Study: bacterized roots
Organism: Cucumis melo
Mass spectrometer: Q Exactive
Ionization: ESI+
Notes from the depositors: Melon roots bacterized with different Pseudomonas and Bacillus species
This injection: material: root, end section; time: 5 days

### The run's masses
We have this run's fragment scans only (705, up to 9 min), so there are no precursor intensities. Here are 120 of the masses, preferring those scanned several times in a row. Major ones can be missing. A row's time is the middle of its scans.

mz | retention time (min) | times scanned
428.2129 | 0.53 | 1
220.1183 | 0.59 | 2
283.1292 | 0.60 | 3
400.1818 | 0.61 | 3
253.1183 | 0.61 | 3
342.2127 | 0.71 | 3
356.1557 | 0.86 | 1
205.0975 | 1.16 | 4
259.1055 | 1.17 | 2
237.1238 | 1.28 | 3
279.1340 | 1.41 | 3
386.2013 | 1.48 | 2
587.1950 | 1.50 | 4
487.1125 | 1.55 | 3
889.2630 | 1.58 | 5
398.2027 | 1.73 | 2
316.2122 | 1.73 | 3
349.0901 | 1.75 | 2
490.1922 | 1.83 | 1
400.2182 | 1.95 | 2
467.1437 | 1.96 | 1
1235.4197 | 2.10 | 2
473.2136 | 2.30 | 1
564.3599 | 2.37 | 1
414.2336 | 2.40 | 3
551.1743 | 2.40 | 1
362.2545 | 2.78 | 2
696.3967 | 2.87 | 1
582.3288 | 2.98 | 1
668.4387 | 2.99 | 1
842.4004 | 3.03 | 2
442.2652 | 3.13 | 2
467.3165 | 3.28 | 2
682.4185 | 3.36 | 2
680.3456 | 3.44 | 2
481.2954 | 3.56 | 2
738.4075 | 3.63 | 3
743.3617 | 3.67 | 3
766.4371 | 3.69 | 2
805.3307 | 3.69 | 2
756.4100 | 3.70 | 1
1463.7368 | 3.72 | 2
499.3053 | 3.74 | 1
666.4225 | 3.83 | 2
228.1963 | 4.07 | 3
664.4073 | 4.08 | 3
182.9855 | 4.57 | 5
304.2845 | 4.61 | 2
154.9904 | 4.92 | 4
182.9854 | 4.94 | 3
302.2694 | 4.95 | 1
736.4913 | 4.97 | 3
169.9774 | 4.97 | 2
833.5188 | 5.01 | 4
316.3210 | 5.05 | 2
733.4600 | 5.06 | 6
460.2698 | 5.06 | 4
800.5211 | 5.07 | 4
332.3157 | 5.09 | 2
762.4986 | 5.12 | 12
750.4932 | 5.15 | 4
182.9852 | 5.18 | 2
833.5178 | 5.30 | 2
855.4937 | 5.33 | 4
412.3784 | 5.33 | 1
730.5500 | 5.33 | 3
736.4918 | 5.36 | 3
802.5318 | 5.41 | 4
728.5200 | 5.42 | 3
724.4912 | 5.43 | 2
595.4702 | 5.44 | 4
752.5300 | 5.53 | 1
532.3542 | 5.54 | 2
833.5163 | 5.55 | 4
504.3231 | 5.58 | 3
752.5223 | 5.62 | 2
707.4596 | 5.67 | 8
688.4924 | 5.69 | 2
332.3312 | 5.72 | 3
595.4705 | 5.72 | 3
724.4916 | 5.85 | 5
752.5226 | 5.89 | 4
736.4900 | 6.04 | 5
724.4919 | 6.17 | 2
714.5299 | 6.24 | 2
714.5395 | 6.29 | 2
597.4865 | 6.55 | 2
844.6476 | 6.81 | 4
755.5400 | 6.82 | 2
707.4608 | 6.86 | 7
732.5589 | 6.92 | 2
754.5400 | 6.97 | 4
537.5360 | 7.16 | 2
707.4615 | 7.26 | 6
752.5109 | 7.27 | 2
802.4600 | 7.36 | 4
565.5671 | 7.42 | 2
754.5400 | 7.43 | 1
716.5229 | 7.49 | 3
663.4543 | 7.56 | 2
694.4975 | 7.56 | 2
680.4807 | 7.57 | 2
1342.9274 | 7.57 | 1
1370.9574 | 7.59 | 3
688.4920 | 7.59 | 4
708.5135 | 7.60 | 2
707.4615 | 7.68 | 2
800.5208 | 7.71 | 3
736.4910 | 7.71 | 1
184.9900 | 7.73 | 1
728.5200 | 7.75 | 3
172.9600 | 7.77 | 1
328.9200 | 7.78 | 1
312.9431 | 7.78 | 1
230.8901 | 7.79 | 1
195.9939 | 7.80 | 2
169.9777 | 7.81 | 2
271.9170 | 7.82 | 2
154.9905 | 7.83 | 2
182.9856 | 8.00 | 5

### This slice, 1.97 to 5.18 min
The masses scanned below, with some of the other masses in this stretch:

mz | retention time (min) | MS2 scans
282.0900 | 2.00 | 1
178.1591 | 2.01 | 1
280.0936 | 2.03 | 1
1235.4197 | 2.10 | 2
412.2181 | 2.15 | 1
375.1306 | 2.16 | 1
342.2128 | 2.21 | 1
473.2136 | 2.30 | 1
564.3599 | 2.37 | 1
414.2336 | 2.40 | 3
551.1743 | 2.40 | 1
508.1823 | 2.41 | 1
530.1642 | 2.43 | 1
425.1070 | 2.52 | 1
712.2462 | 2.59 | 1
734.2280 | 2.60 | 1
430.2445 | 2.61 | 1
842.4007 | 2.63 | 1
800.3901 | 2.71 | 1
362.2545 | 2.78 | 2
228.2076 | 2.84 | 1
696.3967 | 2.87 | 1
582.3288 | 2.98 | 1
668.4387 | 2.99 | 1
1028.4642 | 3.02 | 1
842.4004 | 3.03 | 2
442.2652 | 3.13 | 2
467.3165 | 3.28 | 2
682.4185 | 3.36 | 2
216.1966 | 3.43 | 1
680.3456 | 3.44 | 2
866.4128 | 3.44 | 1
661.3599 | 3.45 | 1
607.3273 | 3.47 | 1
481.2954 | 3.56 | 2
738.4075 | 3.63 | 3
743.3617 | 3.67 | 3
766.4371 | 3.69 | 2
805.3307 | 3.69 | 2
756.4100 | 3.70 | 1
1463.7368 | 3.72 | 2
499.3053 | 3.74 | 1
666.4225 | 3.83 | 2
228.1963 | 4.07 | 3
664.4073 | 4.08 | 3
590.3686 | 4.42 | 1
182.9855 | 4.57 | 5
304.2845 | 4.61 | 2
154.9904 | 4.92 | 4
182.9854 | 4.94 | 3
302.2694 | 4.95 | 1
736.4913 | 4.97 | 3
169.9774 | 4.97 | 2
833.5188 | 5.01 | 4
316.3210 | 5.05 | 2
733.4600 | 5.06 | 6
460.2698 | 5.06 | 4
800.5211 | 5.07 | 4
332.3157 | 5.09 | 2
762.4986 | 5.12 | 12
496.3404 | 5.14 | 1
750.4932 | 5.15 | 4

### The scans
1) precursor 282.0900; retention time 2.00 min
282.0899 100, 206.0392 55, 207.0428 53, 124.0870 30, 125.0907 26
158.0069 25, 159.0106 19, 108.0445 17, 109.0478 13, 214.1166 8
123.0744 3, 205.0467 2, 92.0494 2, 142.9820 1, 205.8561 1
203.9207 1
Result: Small ions: 124.0870 C6H10N3+, 108.0445 C6H6NO+. No confident formula. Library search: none.

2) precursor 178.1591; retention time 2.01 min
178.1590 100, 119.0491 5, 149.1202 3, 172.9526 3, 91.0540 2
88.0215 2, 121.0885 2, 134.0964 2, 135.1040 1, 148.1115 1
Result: Ion formula probably C12H20N+. The call may need more than this one scan.

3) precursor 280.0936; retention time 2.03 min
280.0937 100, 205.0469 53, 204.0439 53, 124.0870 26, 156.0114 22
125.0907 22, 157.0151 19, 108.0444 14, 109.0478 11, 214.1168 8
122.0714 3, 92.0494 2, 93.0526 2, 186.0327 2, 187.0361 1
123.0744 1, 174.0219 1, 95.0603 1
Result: Small ions: 124.0870 C6H10N3+, 108.0444 C6H6NO+. No confident formula. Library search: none.

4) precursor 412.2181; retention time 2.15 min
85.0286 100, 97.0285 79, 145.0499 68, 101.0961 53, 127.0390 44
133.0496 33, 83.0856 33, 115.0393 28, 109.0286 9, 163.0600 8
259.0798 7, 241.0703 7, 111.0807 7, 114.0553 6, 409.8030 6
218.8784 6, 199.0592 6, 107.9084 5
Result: [M+NH4]+ of C17H30O10; probably 3-Hexenylvicianoside, CCC=CCCOC1OC(COC2OCC(O)C(O)C2O)C(O)C(O)C1O or a near isomer. Class: Fatty Acyls.
Peak assignments:
83.0856: C6H11+
85.0286: C4H5O2+
97.0285: C5H5O2+
101.0961: C6H13O+
109.0286: C6H5O2+
111.0807: C7H11O+
115.0393: C5H7O3+
127.0390: C6H7O3+
133.0496: C5H9O4+
145.0499: C6H9O4+
163.0600: C6H11O5+
199.0592: C9H11O5+
Chance of each structure for C17H30O10 [M+NH4]+:
3-Hexenylvicianoside, CCC=CCCOC1OC(COC2OCC(O)C(O)C2O)C(O)C(O)C1O: 39%
CCC=CCCOC1OC(COC2OC(CO)C(O)C2O)C(O)C(O)C1O: 9%
CCC=CCCOC1OC(COC2OCC(O)(CO)C2O)C(O)C(O)C1O: 4%
none of these: 48%

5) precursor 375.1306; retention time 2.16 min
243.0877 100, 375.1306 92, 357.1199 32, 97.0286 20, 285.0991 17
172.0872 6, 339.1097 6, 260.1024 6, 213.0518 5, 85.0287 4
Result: Ion C17H19N4O6+, likely [M+H]+ of C17H18N4O6; structure open. Class: Pteridines and derivatives.
Peak assignments:
97.0286: C5H5O2+
172.0872: C10H10N3+
243.0877: C12H11N4O2+ (C5H8O4 lost)
260.1024: C13H14N3O3+ (C4H5NO3 lost)
285.0991: C14H13N4O3+ (C3H6O3 lost)
339.1097: C17H15N4O4+ (2 H2O lost)
357.1199: C17H17N4O5+ (H2O lost)
375.1306: precursor

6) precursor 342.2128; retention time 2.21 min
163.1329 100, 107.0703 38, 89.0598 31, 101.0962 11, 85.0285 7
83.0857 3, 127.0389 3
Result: [M+NH4]+ of C14H28O8; probably CCCCOCCOCCOC1OC(CO)C(O)C(O)C1O or a near isomer. Class: Organooxygen compounds.
Peak assignments:
85.0285: C4H5O2+
89.0598: C4H9O2+
101.0962: C6H13O+
107.0703: C4H11O3+
163.1329: C8H19O3+ (C6H13NO5 lost)

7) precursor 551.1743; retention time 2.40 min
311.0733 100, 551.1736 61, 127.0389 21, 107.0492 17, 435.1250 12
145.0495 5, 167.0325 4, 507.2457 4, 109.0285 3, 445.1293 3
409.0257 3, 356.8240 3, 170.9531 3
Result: Ion C24H32NaO13+, likely [M+Na]+ of C24H32O13; structure open.
Peak assignments:
107.0492: C7H7O+
127.0389: C6H7O3+
145.0495: C6H9O4+
311.0733: C12H16NaO8+
435.1250: C19H24NaO10+ (C5H8O3 lost)
551.1736: precursor

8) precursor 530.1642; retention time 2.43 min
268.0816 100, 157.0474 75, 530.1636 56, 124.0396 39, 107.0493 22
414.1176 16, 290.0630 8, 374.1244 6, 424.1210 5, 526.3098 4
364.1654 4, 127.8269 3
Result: Ion formula probably C24H29NNaO11+.
Peak assignments:
107.0493: C7H7O+
124.0396: C6H6NO2+
157.0474: C5H10NaO4+
268.0816: C12H14NO6+
290.0630: C12H13NNaO6+
374.1244: C19H20NO7+ (C5H9NaO4 lost)
424.1210: C17H23NNaO10+ (C7H6O lost)
530.1636: precursor

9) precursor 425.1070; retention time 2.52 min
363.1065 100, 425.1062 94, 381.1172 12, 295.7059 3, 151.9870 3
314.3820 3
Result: Ion formula probably C18H18N4NaO7+.
Peak assignments:
363.1065: C17H16N4NaO4+ (CH2O3 lost)
381.1172: C17H18N4NaO5+ (CO2 lost)
425.1062: precursor
Chance of each structure for C18H18N4O7 [M+Na]+:
Nc1[nH]c(=O)c(C(=O)O)c(-c2cc([N+](=O)[O-])ccc2N2CCCCC2)c1C(=O)O: 12%
Nc1[nH]c(=O)c(C(=O)O)c(-c2ccc(N3CCCCC3)c([N+](=O)[O-])c2)c1C(=O)O: 3%
none of these: 85%

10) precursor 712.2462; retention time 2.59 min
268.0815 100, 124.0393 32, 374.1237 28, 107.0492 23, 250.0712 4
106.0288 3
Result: Ion formula probably C30H43NNaO17+. Another ion of the same compound would help confirm this.
Peak assignments:
107.0492: C7H7O+
124.0393: C6H6NO2+
250.0712: C12H12NO5+
268.0815: C12H14NO6+
374.1237: C19H20NO7+

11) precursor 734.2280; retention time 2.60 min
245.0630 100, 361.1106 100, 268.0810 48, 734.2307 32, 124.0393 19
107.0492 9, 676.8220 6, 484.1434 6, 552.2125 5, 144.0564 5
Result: Ranked ion formulas (unconfirmed): C32H41NNaO17+, score 0.74. The first would be C32H41NO17 as [M+Na]+. Assuming C32H41NNaO17+: assigned ions: 361.1106 C13H22NaO10+, 268.0810 C12H14NO6+, 245.0630 C8H14NaO7+, 124.0393 C6H6NO2+, 107.0492 C7H7O+. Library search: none.

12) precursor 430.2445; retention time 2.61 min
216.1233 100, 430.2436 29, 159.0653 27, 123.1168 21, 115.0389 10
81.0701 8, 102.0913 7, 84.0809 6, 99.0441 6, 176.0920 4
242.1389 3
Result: Likely COC(=O)CCC(=O)OCCN1C(C)(C)CC(OC(=O)CCC(=O)OC)CC1(C)C (C21H35NO8, [M+H]+). Class: Carboxylic acids and derivatives.
Peak assignments:
81.0701: C6H9+
84.0809: C5H10N+ tetrahydropyridinium (piperidine type)
99.0441: C5H7O2+
102.0913: C5H12NO+
115.0389: C5H7O3+ (*C(=O)CCC(=O)OC)
123.1168: C9H15+
159.0653: C7H11O4+ (*CCOC(=O)CCC(=O)OC)
216.1233: C10H18NO4+
430.2436: precursor
Chance of each structure for C21H35NO8 [M+H]+:
COC(=O)CCC(=O)OCCN1C(C)(C)CC(OC(=O)CCC(=O)OC)CC1(C)C: 78%
none of these: 22%

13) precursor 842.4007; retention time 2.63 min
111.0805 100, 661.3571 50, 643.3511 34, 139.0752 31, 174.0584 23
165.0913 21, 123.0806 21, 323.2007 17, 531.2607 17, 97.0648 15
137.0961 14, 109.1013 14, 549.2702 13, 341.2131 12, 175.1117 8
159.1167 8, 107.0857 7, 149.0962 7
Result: Small ions: 165.0913 C10H13O2+, 159.1167 C12H15+, 149.0962 C10H13O+, 137.0961 C9H13O+, 123.0806 C8H11O+, 111.0805 C7H11O+, 109.1013 C8H13+, 107.0857 C8H11+, 97.0648 C6H9O+. No confident formula. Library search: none.

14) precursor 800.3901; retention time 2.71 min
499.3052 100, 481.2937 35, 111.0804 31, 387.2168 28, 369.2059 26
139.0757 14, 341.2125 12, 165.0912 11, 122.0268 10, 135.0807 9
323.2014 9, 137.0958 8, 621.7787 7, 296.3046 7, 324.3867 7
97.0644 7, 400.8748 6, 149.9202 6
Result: Ion formula probably C39H62NO14S+.
Peak assignments:
97.0644: C6H9O+
111.0804: C7H11O+
122.0268: C3H8NO2S+
135.0807: C9H11O+
137.0958: C9H13O+
139.0757: C8H11O2+
165.0912: C10H13O2+
323.2014: C22H27O2+
341.2125: C22H29O3+
369.2059: C23H29O4+
387.2168: C23H31O5+
481.2937: C30H41O5+
499.3052: C30H43O6+

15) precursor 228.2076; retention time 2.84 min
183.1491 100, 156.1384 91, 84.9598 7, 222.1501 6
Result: Ion formula probably C12H26N3O+. A better scan would help confirm this.
Peak assignments:
156.1384: C9H18NO+ (C3H8N2 lost)
183.1491: C10H19N2O+ (C2H7N lost)

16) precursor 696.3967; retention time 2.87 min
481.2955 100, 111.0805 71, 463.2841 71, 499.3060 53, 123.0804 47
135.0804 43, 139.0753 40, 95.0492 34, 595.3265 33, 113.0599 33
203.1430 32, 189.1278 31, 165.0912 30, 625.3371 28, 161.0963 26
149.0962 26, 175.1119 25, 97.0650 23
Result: Ion C36H58NO12+, likely [M+NH4]+ of C36H54O12; structure open. Class: Steroids and steroid derivatives.
Peak assignments:
95.0492: C6H7O+
97.0650: C6H9O+
111.0805: C7H11O+
113.0599: C6H9O2+
123.0804: C8H11O+
135.0804: C9H11O+
139.0753: C8H11O2+
149.0962: C10H13O+
161.0963: C11H13O+
165.0912: C10H13O2+
175.1119: C12H15O+
189.1278: C13H17O+
203.1430: C14H19O+
499.3060: C30H43O6+ (C6H15NO6 lost)
595.3265: C35H47O8+
625.3371: C36H49O9+
Chance of each structure for C36H54O12 [M+NH4]+:
arvenin III, CC(C)(O)C=CC(=O)C(C)(O)C1C(O)CC2(C)C3CC=C4C(CC(OC5OC(CO)C(O)C(O)C5O)C(=O)C4(C)C)C3(C)C(=O)CC12C: 12%
none of these: 88%

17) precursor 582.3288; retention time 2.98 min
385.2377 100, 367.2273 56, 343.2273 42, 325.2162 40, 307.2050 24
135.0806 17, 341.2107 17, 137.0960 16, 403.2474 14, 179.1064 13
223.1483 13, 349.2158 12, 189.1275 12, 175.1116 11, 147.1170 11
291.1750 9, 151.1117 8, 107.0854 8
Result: Tentatively CC(=O)C1C(O)CC2(C)C3CC=C4C(CC(OC5OC(CO)C(O)C(O)C5O)C(=O)C4(C)C)C3(C)C(=O)CC12C or a related isomer (C30H44O10, [M+NH4]+). Class: Steroids and steroid derivatives.
Peak assignments:
107.0854: C8H11+
135.0806: C9H11O+
137.0960: C9H13O+
147.1170: C11H15+
151.1117: C10H15O+
175.1116: C12H15O+
179.1064: C11H15O2+
189.1275: C13H17O+
223.1483: C17H19+
291.1750: C21H23O+
307.2050: C22H27O+
325.2162: C22H29O2+
341.2107: C22H29O3+
343.2273: C22H31O3+
385.2377: C24H33O4+ (C6H15NO6 lost)
403.2474: C24H35O5+ (C6H13NO5 lost)
Chance of each structure for C30H44O10 [M+NH4]+:
CC(=O)C1C(O)CC2(C)C3CC=C4C(CC(OC5OC(CO)C(O)C(O)C5O)C(=O)C4(C)C)C3(C)C(=O)CC12C: 39%
none of these: 61%

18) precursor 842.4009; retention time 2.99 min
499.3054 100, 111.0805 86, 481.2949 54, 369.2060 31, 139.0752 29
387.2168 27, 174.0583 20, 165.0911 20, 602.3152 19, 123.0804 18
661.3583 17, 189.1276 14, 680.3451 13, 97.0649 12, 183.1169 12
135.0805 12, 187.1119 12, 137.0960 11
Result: Ion formula probably C41H64NO15S+.
Peak assignments:
97.0649: C6H9O+
111.0805: C7H11O+
123.0804: C8H11O+
135.0805: C9H11O+
137.0960: C9H13O+
139.0752: C8H11O2+
165.0911: C10H13O2+
174.0583: C7H12NO2S+
183.1169: C14H15+
187.1119: C13H15O+
189.1276: C13H17O+
369.2060: C23H29O4+
387.2168: C23H31O5+
481.2949: C30H41O5+
499.3054: C30H43O6+
680.3451: C35H54NO10S+ (C6H10O5 lost)

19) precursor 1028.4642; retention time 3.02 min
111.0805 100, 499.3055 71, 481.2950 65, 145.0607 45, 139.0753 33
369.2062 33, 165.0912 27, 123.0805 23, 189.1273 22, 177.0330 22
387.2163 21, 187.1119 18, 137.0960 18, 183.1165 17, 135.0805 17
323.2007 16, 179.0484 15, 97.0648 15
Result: Ion C48H74N3O19S+, likely [M+H]+ of C48H73N3O19S; structure open. Class: Steroids and steroid derivatives.
Peak assignments:
97.0648: C6H9O+
111.0805: C7H11O+
123.0805: C8H11O+
135.0805: C9H11O+
137.0960: C9H13O+
139.0753: C8H11O2+
145.0607: C5H9N2O3+
165.0912: C10H13O2+
183.1165: C14H15+
187.1119: C13H15O+
189.1273: C13H17O+

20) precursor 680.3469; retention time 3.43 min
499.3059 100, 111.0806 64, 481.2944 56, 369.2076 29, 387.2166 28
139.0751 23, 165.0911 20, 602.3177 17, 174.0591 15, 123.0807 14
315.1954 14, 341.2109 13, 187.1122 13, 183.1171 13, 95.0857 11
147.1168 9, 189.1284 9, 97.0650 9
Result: Ion formula probably C35H54NO10S+. Another ion of the same compound would help confirm this.
Peak assignments:
95.0857: C7H11+
97.0650: C6H9O+
111.0806: C7H11O+
123.0807: C8H11O+
139.0751: C8H11O2+
147.1168: C11H15+
165.0911: C10H13O2+
174.0591: C7H12NO2S+
183.1171: C14H15+
187.1122: C13H15O+
189.1284: C13H17O+
315.1954: C20H27O3+
341.2109: C22H29O3+
369.2076: C26H27NO+•
387.2166: C23H31O5+
481.2944: C30H41O5+ (C5H13NO5S lost)
499.3059: C30H43O6+ (C5H11NO4S lost)

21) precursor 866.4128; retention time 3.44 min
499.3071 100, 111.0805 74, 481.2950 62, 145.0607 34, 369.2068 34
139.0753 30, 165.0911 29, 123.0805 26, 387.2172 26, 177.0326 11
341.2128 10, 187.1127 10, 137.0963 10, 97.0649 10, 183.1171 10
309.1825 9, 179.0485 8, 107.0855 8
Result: Ion formula probably C42H64N3O14S+.
Peak assignments:
97.0649: C6H9O+
107.0855: C8H11+
111.0805: C7H11O+
123.0805: C8H11O+
137.0963: C9H13O+
139.0753: C8H11O2+
145.0607: C5H9N2O3+
165.0911: C10H13O2+
183.1171: C14H15+
187.1127: C13H15O+
499.3071: C30H43O6+
Chance of each structure for C42H63N3O14S [M+H]+:
CC(=O)OC(C)(C)C(CC(=O)C(C)(O)C1C(O)CC2(C)C3CC=C4C(CC(O)C(=O)C4(C)C)C3(C)C(=O)CC12C)SCC(NC(=O)CCC(N)C(=O)O)C(=O)NCC(=O)O (in silico): 15%
none of these: 85%

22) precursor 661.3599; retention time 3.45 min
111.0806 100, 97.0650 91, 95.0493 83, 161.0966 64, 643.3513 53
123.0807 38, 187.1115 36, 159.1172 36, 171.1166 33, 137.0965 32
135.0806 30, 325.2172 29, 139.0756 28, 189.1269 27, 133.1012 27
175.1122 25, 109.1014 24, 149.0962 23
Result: Ion C36H53O11+, likely [M+H]+ of C36H52O11; structure open. Class: Steroids and steroid derivatives.
Peak assignments:
95.0493: C6H7O+
97.0650: C6H9O+
109.1014: C8H13+
111.0806: C7H11O+
123.0807: C8H11O+
133.1012: C10H13+
135.0806: C9H11O+
137.0965: C9H13O+
139.0756: C8H11O2+
149.0962: C10H13O+
159.1172: C12H15+
161.0966: C11H13O+
171.1166: C13H15+
175.1122: C12H15O+
187.1115: C13H15O+
189.1269: C13H17O+
325.2172: C22H29O2+

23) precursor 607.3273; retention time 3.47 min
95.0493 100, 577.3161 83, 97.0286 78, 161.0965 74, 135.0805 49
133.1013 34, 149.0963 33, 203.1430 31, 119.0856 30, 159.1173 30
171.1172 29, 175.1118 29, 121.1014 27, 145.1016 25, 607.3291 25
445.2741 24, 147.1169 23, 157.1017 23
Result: Ion formula probably C36H47O8+. Another ion of the same compound would help confirm this.
Peak assignments:
95.0493: C6H7O+
97.0286: C5H5O2+
119.0856: C9H11+
121.1014: C9H13+
133.1013: C10H13+
135.0805: C9H11O+
145.1016: C11H13+
147.1169: C11H15+
149.0963: C10H13O+
157.1017: C12H13+
159.1173: C12H15+
161.0965: C11H13O+
171.1172: C13H15+
175.1118: C12H15O+
203.1430: C14H19O+
445.2741: C30H37O3+ (C6H10O5 lost)
577.3161: C35H45O7+ (CH2O lost)
607.3291: precursor

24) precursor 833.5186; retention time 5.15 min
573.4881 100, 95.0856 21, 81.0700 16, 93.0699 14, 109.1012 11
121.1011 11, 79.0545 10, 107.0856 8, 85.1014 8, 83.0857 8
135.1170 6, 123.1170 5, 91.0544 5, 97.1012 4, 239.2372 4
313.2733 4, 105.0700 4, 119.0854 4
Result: A weak lead: PI 34:3, C43H77O13P, [M+H]+.
Peak assignments:
79.0545: C6H7+
81.0700: C6H9+
83.0857: C6H11+
85.1014: C6H13+
91.0544: C7H7+
93.0699: C7H9+
95.0856: C7H11+
97.1012: C7H13+
105.0700: C8H9+
107.0856: C8H11+
109.1012: C8H13+
121.1011: C9H13+
123.1170: C9H15+
135.1170: C10H15+
239.2372: C16H31O+
313.2733: C19H37O3+
573.4881: C37H65O4+

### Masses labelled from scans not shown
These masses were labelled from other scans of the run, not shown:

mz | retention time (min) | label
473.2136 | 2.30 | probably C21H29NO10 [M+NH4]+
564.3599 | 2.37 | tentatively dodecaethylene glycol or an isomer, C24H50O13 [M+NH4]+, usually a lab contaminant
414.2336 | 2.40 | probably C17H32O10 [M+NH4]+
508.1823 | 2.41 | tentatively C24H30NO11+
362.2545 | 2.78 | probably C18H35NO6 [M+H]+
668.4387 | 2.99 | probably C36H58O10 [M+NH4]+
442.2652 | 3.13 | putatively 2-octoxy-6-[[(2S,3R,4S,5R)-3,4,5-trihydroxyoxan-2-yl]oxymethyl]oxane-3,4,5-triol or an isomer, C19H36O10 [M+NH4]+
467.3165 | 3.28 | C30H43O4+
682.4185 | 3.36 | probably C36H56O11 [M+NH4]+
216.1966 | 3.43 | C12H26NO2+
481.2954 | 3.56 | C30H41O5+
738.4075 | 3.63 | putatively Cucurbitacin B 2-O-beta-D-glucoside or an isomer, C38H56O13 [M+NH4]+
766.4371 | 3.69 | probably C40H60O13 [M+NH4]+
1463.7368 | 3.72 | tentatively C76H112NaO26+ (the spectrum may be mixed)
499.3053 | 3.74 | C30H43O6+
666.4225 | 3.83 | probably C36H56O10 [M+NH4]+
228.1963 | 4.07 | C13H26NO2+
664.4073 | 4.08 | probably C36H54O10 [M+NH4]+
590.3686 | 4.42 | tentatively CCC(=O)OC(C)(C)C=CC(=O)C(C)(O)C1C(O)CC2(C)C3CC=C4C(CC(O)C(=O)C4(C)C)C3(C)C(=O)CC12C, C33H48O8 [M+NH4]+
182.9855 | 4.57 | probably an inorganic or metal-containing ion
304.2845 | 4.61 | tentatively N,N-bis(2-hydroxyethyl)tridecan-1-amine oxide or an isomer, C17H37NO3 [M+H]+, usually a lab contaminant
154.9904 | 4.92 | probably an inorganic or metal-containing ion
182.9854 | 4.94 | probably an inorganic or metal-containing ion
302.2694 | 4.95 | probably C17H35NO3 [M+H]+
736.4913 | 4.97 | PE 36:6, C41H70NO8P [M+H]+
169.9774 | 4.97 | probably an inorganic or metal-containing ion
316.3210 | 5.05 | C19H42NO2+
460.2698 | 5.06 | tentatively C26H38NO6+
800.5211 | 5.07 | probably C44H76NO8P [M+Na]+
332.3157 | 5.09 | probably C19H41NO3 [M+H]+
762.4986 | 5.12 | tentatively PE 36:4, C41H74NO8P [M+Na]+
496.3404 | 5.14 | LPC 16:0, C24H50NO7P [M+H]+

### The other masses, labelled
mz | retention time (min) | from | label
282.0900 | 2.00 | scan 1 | unknown
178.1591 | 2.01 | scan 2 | tentatively C12H20N+
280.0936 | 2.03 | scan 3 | unknown
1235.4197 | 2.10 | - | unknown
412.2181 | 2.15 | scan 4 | likely 3-Hexenylvicianoside or an isomer, C17H30O10 [M+NH4]+
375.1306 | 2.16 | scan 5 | probably C17H18N4O6 [M+H]+
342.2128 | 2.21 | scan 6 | likely CCCCOCCOCCOC1OC(CO)C(O)C(O)C1O or an isomer, C14H28O8 [M+NH4]+, usually a lab contaminant
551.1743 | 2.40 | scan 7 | probably C24H32O13 [M+Na]+
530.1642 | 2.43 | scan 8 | tentatively C24H29NNaO11+
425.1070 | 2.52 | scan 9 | tentatively C18H18N4NaO7+
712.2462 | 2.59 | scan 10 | tentatively C30H43NNaO17+
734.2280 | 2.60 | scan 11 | unknown
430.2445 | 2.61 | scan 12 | likely COC(=O)CCC(=O)OCCN1C(C)(C)CC(OC(=O)CCC(=O)OC)CC1(C)C, C21H35NO8 [M+H]+, usually a lab contaminant
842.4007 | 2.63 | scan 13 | unknown
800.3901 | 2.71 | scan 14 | tentatively C39H62NO14S+
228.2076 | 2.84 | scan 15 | tentatively C12H26N3O+
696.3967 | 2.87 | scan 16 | probably C36H54O12 [M+NH4]+
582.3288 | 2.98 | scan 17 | tentatively CC(=O)C1C(O)CC2(C)C3CC=C4C(CC(OC5OC(CO)C(O)C(O)C5O)C(=O)C4(C)C)C3(C)C(=O)CC12C or an isomer, C30H44O10 [M+NH4]+
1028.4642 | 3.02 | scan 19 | probably C48H73N3O19S [M+H]+
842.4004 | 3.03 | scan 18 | tentatively C41H64NO15S+
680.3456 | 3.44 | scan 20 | tentatively C35H54NO10S+
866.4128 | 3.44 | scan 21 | tentatively C42H64N3O14S+
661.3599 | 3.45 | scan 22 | probably C36H52O11 [M+H]+
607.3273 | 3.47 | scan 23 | tentatively C36H47O8+
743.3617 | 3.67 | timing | probably [M+Na]+ of the molecule that gives 738.4075 (putatively Cucurbitacin B 2-O-beta-D-glucoside or an isomer)
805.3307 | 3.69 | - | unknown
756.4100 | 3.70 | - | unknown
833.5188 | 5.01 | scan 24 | tentatively PI 34:3, C43H77O13P [M+H]+
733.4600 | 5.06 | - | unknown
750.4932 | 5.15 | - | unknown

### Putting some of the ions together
- At 3.63 min, 2 masses probably come from one molecule, putatively Cucurbitacin B 2-O-beta-D-glucoside or an isomer (C38H56O13): 738.4075 [M+NH4]+ and 743.3617 [M+Na]+.